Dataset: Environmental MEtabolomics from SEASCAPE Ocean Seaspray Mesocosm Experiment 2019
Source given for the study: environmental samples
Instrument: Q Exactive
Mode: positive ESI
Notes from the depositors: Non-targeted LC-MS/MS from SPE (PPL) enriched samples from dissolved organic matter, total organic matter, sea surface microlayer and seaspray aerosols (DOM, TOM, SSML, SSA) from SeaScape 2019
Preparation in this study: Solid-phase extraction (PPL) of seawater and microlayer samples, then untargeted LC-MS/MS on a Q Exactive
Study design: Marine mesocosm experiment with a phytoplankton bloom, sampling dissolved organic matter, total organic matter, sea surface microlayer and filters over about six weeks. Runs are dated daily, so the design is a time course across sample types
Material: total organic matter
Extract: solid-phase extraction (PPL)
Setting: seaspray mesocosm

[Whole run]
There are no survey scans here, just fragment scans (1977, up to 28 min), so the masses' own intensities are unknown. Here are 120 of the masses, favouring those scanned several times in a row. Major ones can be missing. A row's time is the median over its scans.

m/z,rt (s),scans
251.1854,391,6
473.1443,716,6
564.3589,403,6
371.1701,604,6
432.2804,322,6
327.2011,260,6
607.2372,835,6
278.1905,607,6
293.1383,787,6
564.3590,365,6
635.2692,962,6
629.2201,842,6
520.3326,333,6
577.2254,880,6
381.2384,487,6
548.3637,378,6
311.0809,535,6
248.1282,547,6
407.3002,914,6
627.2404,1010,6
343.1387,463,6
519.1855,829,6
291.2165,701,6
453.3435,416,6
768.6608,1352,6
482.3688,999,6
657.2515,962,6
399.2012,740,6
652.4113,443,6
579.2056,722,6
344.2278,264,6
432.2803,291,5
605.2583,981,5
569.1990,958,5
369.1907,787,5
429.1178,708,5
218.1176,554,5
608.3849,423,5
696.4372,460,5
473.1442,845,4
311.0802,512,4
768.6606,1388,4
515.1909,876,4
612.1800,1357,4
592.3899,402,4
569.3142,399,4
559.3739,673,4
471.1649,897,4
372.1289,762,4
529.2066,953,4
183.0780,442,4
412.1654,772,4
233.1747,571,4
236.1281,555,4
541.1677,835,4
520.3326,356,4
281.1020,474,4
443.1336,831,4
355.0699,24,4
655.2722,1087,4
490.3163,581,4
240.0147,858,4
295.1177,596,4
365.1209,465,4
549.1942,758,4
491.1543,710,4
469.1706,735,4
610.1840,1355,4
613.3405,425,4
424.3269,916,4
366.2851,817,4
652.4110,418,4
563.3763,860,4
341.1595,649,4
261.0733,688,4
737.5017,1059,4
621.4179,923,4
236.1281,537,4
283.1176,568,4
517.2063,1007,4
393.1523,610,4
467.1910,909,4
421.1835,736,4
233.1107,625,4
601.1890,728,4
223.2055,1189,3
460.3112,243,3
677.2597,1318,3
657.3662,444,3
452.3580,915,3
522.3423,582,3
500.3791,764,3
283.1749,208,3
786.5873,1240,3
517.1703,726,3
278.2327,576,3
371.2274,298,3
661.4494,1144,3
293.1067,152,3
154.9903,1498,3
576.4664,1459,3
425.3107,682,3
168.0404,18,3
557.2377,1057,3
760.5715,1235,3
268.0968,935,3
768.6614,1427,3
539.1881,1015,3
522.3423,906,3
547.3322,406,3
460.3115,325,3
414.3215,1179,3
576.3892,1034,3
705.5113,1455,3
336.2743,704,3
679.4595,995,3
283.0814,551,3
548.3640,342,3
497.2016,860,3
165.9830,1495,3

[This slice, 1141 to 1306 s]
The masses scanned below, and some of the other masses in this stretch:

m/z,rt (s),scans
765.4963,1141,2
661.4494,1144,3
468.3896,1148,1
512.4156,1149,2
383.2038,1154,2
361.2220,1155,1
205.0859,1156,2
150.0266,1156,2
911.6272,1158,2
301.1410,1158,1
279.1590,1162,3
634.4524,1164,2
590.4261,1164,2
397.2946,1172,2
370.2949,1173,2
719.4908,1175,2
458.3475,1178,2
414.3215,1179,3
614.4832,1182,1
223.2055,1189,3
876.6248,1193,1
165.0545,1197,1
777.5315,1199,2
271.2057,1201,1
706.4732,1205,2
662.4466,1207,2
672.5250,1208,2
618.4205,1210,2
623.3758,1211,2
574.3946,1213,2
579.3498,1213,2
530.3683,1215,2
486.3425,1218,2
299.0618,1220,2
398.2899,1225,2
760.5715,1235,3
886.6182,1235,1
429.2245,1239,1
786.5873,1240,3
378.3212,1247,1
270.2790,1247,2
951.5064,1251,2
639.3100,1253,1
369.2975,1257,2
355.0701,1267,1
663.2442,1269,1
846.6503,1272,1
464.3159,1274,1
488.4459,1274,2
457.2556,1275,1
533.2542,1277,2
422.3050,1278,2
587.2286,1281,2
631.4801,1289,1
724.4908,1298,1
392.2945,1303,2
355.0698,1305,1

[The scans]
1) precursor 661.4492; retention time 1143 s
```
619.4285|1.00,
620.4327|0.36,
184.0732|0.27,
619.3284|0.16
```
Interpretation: Ion formula C33H66NaO11+; adduct and structure open. Another ion of the same compound would help confirm this.

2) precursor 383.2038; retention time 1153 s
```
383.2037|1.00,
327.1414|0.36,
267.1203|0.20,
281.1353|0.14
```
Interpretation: Losses from the precursor: C4H8 to 327.1414. Fragments: 327.1414 C14H24NaO7+, 281.1353 C13H22NaO5+, 267.1203 C12H20NaO5+. Likely Tributyl citrate, CCCCOC(=O)CC(O)(CC(=O)OCCCC)C(=O)OCCCC (C18H32O7, [M+Na]+). Class: Carboxylic acids and derivatives.
Ranked candidates for C18H32O7 [M+Na]+: Tributyl citrate, CCCCOC(=O)CC(O)(CC(=O)OCCCC)C(=O)OCCCC (0.88) | tris(2-methylpropyl) 2-hydroxypropane-1,2,3-tricarboxylate, CC(C)COC(=O)CC(O)(CC(=O)OCC(C)C)C(=O)OCC(C)C (0.06) | something else (0.06)

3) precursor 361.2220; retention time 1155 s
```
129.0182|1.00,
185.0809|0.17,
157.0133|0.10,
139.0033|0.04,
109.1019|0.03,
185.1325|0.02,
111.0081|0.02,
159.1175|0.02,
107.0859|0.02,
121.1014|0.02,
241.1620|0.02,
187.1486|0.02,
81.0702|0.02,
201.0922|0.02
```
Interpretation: Elutes with scan 2, and together they fit one molecule, C18H32O7, as [M+Na]+ there and [M+H]+ here. Fragment formulas: 185.0809 C9H13O4+, 157.0133 C6H5O5+, 129.0182 C5H5O4+, 111.0081 C5H3O3+. [M+H]+ of Tributyl citrate (C18H32O7); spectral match. O=C(CC(O)(CC(=O)OCCCC)C(=O)OCCCC)OCCCC. Class: Carboxylic acids and derivatives.

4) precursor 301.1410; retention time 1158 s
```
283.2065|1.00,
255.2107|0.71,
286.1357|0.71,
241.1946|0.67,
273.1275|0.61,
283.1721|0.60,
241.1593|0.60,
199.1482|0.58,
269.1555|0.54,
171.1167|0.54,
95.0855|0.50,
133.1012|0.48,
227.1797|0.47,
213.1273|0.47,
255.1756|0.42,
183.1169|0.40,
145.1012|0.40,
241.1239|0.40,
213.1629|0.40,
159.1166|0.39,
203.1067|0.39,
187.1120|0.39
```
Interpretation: Ion formula C16H22NaO4+; adduct and structure open. Another ion of the same compound would help confirm this.

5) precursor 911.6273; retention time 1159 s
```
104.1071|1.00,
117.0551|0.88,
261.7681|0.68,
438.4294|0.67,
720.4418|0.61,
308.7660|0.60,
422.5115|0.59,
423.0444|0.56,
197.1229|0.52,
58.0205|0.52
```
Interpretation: Ion formula probably C45H92NaO16+. Another ion of the same compound would help confirm this.

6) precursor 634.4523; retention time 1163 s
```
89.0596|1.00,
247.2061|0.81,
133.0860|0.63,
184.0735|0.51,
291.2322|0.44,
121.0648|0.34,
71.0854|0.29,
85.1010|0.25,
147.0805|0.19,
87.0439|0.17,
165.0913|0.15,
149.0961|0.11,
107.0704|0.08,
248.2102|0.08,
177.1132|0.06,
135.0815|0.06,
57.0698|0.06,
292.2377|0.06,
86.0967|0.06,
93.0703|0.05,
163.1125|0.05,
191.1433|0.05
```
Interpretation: Assigned product ions: 247.2061 C17H27O+, 133.0860 C6H13O3+, 89.0596 C4H9O2+. Precursor ion composition C33H64NO10+; no structure assigned.

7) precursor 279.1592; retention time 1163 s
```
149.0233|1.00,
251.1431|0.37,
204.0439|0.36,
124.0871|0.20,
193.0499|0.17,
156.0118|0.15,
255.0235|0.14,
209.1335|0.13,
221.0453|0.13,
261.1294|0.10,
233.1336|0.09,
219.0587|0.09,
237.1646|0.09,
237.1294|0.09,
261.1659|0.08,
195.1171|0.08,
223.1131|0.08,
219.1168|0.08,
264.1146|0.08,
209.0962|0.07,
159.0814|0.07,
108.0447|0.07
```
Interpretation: Likely formula C16H22O4 ([M+H]+, ion C16H23O4+).

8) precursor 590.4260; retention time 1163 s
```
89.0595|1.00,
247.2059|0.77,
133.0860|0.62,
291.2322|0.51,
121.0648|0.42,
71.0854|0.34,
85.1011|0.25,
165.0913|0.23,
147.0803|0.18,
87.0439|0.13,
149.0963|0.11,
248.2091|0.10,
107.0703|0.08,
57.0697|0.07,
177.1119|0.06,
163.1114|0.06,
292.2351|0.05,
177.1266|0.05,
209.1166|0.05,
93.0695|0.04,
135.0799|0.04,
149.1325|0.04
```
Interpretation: Peaks explained: 291.2322 C19H31O2+, 247.2059 C17H27O+, 165.0913 C10H13O2+, 121.0648 C8H9O+, 85.1011 C6H13+, 71.0854 C5H11+. Tentatively CCCCCCCCCc1ccc(OCCOCCOCCOCCOCCOCCOCCOCCO)cc1 or a related isomer (C31H56O9, [M+NH4]+). Class: Phenol ethers.
Ranked candidates for C31H56O9 [M+NH4]+: CCCCCCCCCc1ccc(OCCOCCOCCOCCOCCOCCOCCOCCO)cc1 (0.30) | CCCCCCC(C)(C)c1ccc(OCCOCCOCCOCCOCCOCCOCCOCCO)cc1 (0.20) | something else (0.50)

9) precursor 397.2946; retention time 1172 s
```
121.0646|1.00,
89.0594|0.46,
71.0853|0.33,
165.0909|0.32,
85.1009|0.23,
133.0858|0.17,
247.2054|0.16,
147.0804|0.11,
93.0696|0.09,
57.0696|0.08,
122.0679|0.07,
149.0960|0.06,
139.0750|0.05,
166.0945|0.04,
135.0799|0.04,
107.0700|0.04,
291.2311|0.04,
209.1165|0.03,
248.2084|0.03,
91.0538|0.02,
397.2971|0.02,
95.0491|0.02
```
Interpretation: Peaks explained: 165.0909 C10H13O2+, 121.0646 C8H9O+, 71.0853 C5H11+. Likely formula C23H40O5 ([M+H]+, ion C23H41O5+).
Ranked candidates for C23H40O5 [M+H]+: CCCCCCC(C)(C)c1ccc(OCCOCCOCCOCCO)cc1 (0.17) | nonoxynol 4, CCCCCCCCCc1ccc(OCCOCCOCCOCCO)cc1 (0.15) | something else (0.68)

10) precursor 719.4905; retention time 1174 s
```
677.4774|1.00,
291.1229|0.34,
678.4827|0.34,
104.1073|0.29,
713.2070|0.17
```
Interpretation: Ion formula probably C36H72NaO12+. Another ion of the same compound would help confirm this.

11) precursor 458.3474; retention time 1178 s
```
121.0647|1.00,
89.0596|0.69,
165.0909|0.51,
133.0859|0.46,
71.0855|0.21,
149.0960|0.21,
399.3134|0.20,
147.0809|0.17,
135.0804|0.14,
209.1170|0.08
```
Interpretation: Assigned product ions: 165.0909 C10H13O2+, 149.0960 C10H13O+, 121.0647 C8H9O+, 71.0855 C5H11+. Tentatively CCCCCCCCCc1ccc(OCCOCCOCCOCCOCCO)cc1 or a related isomer (C25H44O6, [M+NH4]+).
Ranked candidates for C25H44O6 [M+NH4]+: CCCCCCCCCc1ccc(OCCOCCOCCOCCOCCO)cc1 (0.17) | CCCCCCC(C)(C)c1ccc(OCCOCCOCCOCCOCCO)cc1 (0.13) | something else (0.70)

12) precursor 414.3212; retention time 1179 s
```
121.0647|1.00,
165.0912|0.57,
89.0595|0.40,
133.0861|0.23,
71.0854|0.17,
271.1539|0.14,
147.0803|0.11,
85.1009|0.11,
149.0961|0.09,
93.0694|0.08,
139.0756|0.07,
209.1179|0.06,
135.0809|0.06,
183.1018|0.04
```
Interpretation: Fragment formulas: 165.0912 C10H13O2+, 121.0647 C8H9O+. Tentatively nonoxynol 4, CCCCCCCCCc1ccc(OCCOCCOCCOCCO)cc1 or a related isomer (C23H40O5, [M+NH4]+).

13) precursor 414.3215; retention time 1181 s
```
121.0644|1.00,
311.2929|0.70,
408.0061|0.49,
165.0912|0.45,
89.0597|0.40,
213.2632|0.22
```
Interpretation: Assigned product ions: 165.0912 C10H13O2+, 121.0644 C8H9O+. Likely formula C23H40O5 ([M+NH4]+, ion C23H44NO5+).

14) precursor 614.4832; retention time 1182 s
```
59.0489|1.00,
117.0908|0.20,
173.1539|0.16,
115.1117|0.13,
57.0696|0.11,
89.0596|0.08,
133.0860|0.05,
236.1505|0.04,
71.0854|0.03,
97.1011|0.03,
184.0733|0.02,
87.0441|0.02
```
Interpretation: Assigned product ions: 173.1539 C10H21O2+, 117.0908 C6H13O2+, 115.1117 C7H15O+, 59.0489 C3H7O+. Likely formula C31H64O10 ([M+NH4]+, ion C31H68NO10+). Class: Organooxygen compounds.
Ranked candidates for C31H64O10 [M+NH4]+: CCCCOCC(C)OCC(C)OCC(C)OCC(C)OCC(C)OCC(C)OCC(C)OCC(C)OCC(C)O (0.46) | CCCCOC(C)COC(C)COC(C)COC(C)COC(C)COC(C)COC(C)COC(C)COC(C)CO (0.09) | something else (0.45)

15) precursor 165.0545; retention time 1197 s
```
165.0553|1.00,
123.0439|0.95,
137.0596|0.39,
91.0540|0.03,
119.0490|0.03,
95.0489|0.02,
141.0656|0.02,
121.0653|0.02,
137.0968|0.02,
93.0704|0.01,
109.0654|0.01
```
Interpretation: Peaks explained: 137.0596 C8H9O2+, 123.0439 C7H7O2+. Ion formula C9H9O3+; adduct and structure open.

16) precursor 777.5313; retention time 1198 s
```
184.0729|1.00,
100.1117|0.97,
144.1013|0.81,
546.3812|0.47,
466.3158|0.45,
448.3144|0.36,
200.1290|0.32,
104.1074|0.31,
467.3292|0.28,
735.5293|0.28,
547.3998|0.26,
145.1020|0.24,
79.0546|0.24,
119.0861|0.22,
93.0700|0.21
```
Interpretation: By mass alone: 104.1074 C5H14NO+, 100.1117 C6H14N+, 93.0700 C7H9+, 79.0546 C6H7+. Often a marker: 104.1074 (choline); isomers are possible.

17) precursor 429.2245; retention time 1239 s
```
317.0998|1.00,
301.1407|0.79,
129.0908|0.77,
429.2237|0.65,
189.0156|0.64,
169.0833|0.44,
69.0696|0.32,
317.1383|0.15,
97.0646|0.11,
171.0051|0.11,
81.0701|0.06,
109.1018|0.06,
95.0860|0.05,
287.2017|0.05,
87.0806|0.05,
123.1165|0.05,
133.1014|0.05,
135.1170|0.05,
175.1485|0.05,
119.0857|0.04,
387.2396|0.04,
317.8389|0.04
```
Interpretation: Fragment formulas: 317.0998 C15H18NaO6+, 301.1407 C16H22NaO4+, 189.0156 C8H6NaO4+, 129.0908 C7H13O2+. Likely formula C23H34O6 ([M+Na]+, ion C23H34NaO6+).

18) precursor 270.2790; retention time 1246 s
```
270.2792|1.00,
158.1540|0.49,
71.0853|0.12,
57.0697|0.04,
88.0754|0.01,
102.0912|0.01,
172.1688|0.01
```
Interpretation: Peaks explained: 158.1540 C9H20NO+, 71.0853 C5H11+, 57.0697 C4H9+. Likely formula C17H35NO ([M+H]+, ion C17H36NO+).
Ranked candidates for C17H35NO [M+H]+: N,N-bis(2-ethylhexyl)formamide, CCCCC(CC)CN(C=O)CC(CC)CCCC (0.28) | N,N-dioctylformamide, CCCCCCCCN(C=O)CCCCCCCC (0.06) | N-octylnonanamide, CCCCCCCCNC(=O)CCCCCCCC (0.04) | something else (0.62)

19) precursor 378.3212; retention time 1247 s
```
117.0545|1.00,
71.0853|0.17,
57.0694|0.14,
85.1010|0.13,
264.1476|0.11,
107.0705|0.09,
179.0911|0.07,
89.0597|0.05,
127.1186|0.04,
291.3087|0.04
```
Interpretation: Fragments: 117.0545 C5H9O3+, 71.0853 C5H11+. Ion formula C20H44NO5+; adduct and structure open.

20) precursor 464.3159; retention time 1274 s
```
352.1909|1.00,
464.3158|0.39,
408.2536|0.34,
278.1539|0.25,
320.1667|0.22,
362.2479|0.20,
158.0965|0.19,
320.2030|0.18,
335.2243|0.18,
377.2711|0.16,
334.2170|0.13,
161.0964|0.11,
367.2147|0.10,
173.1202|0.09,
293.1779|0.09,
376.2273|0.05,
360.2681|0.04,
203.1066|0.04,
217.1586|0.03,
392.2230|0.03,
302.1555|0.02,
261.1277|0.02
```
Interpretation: Fragments: 408.2536 C26H34NO3+, 362.2479 C25H32NO+, 352.1909 C22H26NO3+, 278.1539 C19H20NO+. Ion formula C30H42NO3+; adduct and structure open.

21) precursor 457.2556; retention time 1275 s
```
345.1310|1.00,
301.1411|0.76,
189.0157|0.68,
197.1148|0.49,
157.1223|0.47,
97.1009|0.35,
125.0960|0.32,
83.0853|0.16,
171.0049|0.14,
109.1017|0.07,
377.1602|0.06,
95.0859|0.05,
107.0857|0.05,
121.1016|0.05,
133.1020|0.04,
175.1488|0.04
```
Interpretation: Peaks explained: 345.1310 C17H22NaO6+, 301.1411 C16H22NaO4+. Likely formula C25H38O6 ([M+Na]+, ion C25H38NaO6+). Class: Benzene and substituted derivatives.

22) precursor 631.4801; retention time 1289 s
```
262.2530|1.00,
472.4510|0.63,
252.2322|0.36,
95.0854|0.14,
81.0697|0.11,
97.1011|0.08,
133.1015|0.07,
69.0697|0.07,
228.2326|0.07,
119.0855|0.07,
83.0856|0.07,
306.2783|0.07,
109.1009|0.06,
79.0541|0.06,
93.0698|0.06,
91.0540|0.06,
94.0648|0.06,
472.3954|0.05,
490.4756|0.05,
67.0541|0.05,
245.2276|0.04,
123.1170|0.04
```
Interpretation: Fragments: 472.4510 C32H58NO+, 262.2530 C18H32N+. Lipid PE-Cer 32:2;O2 (C34H67N2O6P, [M+H]+); chains and positions are not fixed.

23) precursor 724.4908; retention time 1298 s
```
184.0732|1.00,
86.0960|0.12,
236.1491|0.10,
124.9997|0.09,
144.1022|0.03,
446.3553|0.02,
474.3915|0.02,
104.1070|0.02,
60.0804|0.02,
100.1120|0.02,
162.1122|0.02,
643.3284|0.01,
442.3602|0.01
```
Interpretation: Assigned ions: 236.1491 C10H22NO5+, 184.0732 C5H15NO4P+, 124.9997 C2H6O4P+, 86.0960 C5H12N+. PC 32:5, C40H70NO8P, [M+H]+; phosphatidylcholine by its class-specific fragments. Sum composition; the individual chains are not resolved.

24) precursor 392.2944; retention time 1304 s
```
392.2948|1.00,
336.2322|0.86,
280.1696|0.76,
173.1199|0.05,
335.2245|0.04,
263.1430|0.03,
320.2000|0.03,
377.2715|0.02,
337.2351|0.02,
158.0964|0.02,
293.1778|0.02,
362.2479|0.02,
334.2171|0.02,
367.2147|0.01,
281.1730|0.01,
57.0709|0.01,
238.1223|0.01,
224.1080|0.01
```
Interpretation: Assigned product ions: 336.2322 C23H30NO+, 280.1696 C19H22NO+. Likely formula C27H37NO ([M+H]+, ion C27H38NO+).

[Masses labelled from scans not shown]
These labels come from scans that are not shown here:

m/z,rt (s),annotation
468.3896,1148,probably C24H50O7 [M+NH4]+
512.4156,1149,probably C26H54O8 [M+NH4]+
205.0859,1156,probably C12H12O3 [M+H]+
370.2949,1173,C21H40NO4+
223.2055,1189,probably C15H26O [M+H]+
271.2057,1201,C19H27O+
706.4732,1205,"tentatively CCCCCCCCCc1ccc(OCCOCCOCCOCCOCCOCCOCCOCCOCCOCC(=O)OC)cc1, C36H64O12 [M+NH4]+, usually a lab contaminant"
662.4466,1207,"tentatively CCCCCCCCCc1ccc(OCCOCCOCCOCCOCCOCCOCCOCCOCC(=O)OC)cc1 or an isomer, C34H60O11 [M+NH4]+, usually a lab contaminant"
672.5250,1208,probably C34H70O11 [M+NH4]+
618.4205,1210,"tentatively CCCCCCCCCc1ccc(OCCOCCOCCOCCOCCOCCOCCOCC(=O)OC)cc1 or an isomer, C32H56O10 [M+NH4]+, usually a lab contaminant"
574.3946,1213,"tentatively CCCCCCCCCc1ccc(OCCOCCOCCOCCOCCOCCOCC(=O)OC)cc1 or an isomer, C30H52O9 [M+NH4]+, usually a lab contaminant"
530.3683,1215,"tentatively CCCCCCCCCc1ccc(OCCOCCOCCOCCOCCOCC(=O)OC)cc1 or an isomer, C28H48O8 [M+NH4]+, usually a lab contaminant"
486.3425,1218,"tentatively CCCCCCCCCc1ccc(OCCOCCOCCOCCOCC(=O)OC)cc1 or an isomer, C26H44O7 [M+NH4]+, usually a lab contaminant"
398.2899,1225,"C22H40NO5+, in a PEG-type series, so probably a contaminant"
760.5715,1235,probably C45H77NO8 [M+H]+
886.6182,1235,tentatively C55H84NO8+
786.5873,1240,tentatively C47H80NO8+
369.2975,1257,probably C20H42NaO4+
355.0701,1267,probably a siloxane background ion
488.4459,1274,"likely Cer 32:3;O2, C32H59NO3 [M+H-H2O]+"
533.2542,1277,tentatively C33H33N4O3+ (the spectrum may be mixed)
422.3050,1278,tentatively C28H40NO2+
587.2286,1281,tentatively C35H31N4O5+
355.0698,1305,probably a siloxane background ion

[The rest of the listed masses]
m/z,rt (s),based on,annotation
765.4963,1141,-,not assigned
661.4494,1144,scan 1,probably C33H66NaO11+
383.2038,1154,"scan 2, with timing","probably [M+Na]+ of the molecule that gives 361.2220 (putatively Tributyl citrate), usually a lab contaminant"
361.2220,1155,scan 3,"putatively Tributyl citrate, C18H32O7 [M+H]+, usually a lab contaminant"
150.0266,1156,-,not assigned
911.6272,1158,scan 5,tentatively C45H92NaO16+
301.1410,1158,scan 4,probably C16H22NaO4+
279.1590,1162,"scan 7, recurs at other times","probably C16H22O4 [M+H]+ (perhaps background, or a peak's tail)"
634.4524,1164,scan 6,C33H64NO10+
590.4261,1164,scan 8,"tentatively CCCCCCCCCc1ccc(OCCOCCOCCOCCOCCOCCOCCOCCO)cc1 or an isomer, C31H56O9 [M+NH4]+, usually a lab contaminant"
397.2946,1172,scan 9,probably C23H40O5 [M+H]+
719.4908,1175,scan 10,tentatively C36H72NaO12+
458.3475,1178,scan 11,"tentatively CCCCCCCCCc1ccc(OCCOCCOCCOCCOCCO)cc1 or an isomer, C25H44O6 [M+NH4]+, usually a lab contaminant"
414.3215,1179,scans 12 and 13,"tentatively nonoxynol 4 or an isomer, C23H40O5 [M+NH4]+, usually a lab contaminant"
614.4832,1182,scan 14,probably C31H64O10 [M+NH4]+
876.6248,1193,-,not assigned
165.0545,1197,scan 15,C9H9O3+
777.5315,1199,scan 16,not assigned
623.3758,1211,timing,"probably [M+Na]+ of the molecule that gives 618.4205 (C32H56O10), usually a lab contaminant"
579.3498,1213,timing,"probably [M+Na]+ of the molecule that gives 574.3946 (C30H52O9), usually a lab contaminant"
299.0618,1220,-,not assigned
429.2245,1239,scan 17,probably C23H34O6 [M+Na]+
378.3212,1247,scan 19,C20H44NO5+
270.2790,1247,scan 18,probably C17H35NO [M+H]+
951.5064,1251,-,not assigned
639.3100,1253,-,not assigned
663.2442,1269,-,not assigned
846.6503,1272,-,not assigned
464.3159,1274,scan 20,C30H42NO3+
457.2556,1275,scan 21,probably C25H38O6 [M+Na]+
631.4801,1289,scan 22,"PE-Cer 32:2;O2, C34H67N2O6P [M+H]+"
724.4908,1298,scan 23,"PC 32:5, C40H70NO8P [M+H]+"
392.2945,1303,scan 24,probably C27H37NO [M+H]+

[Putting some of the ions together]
- At 1155 s, 2 masses probably come from one molecule, putatively Tributyl citrate (C18H32O7), usually a lab contaminant: 361.2220 [M+H]+ and 383.2038 [M+Na]+.
- At 1210 s, 2 masses probably come from one molecule, tentatively CCCCCCCCCc1ccc(OCCOCCOCCOCCOCCOCCOCCOCC(=O)OC)cc1 or an isomer (C32H56O10), usually a lab contaminant: 618.4205 [M+NH4]+ and 623.3758 [M+Na]+.
- At 1213 s, 2 masses probably come from one molecule, tentatively CCCCCCCCCc1ccc(OCCOCCOCCOCCOCCOCCOCC(=O)OC)cc1 or an isomer (C30H52O9), usually a lab contaminant: 574.3946 [M+NH4]+ and 579.3498 [M+Na]+.